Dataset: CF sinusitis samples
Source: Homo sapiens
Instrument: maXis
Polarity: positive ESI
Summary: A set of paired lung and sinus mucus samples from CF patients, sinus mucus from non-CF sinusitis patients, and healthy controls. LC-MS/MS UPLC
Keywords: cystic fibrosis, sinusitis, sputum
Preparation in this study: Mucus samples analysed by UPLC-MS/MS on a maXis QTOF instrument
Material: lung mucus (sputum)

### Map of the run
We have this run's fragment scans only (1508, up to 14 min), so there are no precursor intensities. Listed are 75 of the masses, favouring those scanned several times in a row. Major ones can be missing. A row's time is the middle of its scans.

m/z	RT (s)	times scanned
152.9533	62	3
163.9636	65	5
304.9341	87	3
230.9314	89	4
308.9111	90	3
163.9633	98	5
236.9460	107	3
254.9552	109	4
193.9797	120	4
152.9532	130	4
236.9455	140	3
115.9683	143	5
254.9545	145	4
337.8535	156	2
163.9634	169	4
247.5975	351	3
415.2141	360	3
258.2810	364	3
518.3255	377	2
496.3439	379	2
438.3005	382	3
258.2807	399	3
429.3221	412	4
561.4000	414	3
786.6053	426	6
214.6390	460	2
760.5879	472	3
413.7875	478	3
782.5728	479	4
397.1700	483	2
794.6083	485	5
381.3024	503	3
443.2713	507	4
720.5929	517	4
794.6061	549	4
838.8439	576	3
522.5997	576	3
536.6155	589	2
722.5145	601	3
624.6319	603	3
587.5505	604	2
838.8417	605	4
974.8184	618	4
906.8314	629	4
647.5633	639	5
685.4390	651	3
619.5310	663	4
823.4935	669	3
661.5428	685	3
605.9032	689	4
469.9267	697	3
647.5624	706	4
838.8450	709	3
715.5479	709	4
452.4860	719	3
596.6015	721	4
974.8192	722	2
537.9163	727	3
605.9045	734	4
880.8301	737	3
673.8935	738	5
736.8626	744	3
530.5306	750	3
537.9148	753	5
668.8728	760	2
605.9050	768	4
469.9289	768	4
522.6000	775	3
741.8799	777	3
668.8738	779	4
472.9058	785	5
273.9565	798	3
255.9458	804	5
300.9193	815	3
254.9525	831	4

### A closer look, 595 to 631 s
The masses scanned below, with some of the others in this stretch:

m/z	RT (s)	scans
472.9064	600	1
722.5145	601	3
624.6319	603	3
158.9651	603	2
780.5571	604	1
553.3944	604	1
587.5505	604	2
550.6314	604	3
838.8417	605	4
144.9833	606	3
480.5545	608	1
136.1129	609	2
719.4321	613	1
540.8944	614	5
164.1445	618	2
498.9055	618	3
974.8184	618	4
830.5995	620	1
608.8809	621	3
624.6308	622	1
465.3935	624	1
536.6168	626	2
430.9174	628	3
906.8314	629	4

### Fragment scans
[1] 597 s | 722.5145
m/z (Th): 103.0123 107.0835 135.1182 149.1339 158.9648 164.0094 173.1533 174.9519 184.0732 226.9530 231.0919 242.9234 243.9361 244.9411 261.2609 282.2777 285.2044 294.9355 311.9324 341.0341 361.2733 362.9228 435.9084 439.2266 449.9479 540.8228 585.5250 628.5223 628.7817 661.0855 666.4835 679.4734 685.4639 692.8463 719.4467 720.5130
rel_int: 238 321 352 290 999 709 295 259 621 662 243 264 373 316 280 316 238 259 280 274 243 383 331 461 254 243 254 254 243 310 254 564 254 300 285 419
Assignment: Precursor ion composition C41H73NO7P+; no structure assigned.
Peak formulas, by exact mass: m/z 135.1182 C10H15+; m/z 149.1339 C11H17+; m/z 439.2266 C23H36O6P+; m/z 585.5250 C39H69O3+; m/z 679.4734 C39H68O7P+

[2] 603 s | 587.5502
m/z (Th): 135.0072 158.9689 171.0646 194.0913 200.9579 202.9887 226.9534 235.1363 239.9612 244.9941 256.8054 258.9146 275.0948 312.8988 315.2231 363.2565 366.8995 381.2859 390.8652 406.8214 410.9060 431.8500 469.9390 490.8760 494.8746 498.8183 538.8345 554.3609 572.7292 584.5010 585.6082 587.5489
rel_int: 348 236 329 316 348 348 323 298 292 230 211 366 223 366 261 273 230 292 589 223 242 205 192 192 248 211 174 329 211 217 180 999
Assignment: Likely inorganic or metal-containing ion.

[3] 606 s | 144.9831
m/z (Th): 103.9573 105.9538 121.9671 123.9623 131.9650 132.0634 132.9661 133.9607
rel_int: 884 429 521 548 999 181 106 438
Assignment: Likely inorganic or metal-containing ion.

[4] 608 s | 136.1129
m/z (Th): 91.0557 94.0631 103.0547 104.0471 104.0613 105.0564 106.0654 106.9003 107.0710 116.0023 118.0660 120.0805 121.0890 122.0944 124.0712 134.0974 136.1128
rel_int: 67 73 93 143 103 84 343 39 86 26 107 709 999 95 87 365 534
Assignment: No confident formula. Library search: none.

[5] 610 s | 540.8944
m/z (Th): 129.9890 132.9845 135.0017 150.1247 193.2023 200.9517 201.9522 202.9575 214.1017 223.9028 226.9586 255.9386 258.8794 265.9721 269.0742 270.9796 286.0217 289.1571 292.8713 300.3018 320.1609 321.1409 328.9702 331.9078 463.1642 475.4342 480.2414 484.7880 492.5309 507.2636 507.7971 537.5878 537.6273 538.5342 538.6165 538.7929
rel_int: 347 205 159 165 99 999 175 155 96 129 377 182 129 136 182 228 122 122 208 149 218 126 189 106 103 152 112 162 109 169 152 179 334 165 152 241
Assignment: Likely inorganic or metal-containing ion.

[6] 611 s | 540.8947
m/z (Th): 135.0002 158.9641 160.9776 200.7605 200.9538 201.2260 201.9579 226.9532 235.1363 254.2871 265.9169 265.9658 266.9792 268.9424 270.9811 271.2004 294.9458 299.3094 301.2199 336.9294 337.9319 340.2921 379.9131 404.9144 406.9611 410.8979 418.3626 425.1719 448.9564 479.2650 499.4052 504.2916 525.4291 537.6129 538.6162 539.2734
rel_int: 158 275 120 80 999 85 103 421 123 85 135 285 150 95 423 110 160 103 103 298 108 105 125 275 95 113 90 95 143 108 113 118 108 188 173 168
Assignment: Likely inorganic or metal-containing ion.

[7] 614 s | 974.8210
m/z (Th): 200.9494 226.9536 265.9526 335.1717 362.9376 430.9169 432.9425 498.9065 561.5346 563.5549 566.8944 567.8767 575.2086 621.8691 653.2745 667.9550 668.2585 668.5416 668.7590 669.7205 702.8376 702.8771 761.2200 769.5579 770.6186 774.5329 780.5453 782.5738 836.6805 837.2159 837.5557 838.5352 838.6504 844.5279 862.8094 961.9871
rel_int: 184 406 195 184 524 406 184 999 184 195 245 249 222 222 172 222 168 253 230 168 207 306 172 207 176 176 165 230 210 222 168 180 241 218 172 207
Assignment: Ion formula probably C63H108NO6+. This scan alone may not settle the call. Much of the strong signal is not assigned to this ion.

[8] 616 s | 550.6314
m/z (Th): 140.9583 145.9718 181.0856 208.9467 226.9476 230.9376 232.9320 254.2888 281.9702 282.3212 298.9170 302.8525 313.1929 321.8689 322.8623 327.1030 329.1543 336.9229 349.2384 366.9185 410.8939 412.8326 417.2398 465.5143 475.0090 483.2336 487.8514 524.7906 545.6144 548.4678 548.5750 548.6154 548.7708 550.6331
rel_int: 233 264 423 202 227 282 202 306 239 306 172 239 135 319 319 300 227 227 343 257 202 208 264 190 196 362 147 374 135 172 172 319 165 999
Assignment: Likely inorganic or metal-containing ion.

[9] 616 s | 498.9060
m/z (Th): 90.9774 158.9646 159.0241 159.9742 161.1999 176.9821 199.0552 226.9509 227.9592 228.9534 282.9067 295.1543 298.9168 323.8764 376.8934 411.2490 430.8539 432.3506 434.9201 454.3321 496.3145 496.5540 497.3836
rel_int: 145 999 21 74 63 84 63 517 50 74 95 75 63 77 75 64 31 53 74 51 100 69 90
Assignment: Likely inorganic or metal-containing ion.

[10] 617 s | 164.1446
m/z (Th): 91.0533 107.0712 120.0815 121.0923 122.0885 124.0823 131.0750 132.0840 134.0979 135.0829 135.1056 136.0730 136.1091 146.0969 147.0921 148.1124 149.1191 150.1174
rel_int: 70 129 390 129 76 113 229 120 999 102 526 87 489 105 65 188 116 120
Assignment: Ion C11H18N+, likely [M+H]+ of C11H17N; structure open. This scan alone may not settle the call.
Peak formulas, by exact mass: m/z 120.0815 C8H10N+; m/z 134.0979 C9H12N+; m/z 135.1056 C9H13N+•; m/z 148.1124 C10H14N+

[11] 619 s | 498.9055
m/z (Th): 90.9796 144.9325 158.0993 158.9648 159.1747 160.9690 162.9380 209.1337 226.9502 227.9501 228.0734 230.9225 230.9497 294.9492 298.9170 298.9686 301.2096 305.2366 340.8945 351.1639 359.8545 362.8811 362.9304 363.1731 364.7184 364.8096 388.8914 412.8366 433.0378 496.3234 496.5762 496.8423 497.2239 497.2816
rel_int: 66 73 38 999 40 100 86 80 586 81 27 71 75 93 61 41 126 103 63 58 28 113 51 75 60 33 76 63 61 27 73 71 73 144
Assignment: Likely salt cluster ion.

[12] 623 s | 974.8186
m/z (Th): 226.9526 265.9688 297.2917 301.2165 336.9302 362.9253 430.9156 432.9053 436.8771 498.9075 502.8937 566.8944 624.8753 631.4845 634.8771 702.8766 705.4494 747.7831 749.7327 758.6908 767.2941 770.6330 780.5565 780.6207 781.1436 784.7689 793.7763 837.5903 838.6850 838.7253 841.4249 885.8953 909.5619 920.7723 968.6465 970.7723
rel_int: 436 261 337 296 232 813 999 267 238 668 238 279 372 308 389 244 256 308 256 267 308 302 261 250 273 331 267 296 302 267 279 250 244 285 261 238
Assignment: Ion formula probably C63H108NO6+. This scan alone may not settle the call. Much of the strong signal is not assigned to this ion.

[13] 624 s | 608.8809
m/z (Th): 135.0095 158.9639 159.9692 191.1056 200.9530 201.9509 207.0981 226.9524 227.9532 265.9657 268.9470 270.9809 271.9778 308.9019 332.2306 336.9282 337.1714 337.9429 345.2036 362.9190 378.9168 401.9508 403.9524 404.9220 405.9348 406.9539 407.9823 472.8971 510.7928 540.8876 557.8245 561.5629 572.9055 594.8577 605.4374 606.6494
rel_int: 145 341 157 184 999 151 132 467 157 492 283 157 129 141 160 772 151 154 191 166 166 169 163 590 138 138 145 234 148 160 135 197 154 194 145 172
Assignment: Likely inorganic or metal-containing ion.

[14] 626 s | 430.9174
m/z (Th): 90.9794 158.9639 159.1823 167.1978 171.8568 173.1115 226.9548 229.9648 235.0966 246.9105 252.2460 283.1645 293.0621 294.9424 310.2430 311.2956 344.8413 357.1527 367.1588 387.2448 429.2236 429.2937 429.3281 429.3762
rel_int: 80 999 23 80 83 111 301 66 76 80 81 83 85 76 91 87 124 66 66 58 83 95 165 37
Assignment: Likely salt cluster ion. This scan alone may not settle the call.

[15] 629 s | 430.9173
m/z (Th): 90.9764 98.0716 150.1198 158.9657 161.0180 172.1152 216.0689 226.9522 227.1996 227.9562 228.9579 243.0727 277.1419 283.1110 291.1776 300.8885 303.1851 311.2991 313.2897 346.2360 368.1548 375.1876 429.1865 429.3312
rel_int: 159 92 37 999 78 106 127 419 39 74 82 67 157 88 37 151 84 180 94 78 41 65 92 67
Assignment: Likely salt cluster ion. This scan alone may not settle the call.

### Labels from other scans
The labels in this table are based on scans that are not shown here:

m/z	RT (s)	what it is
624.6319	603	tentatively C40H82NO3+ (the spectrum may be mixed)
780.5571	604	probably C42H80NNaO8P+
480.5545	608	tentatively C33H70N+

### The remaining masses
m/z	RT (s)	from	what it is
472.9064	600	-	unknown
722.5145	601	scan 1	C41H73NO7P+
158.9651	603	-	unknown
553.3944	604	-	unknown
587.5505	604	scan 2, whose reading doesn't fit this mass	unknown
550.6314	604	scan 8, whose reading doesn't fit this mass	unknown
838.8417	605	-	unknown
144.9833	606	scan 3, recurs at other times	probably an inorganic or metal-containing ion (perhaps background, or a peak's tail)
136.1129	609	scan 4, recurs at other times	unknown (perhaps background, or a peak's tail)
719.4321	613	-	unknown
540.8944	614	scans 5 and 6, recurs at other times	probably an inorganic or metal-containing ion (perhaps background, or a peak's tail)
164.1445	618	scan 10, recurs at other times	probably C11H17N [M+H]+ (perhaps background, or a peak's tail)
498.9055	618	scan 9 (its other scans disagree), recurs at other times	probably an inorganic or metal-containing ion (perhaps background, or a peak's tail)
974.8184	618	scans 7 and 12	tentatively C63H108NO6+ (the spectrum may be mixed)
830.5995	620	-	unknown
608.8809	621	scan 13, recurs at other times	probably an inorganic or metal-containing ion (perhaps background, or a peak's tail)
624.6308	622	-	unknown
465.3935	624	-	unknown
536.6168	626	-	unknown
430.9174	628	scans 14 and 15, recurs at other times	probably a salt cluster ion (perhaps background, or a peak's tail)
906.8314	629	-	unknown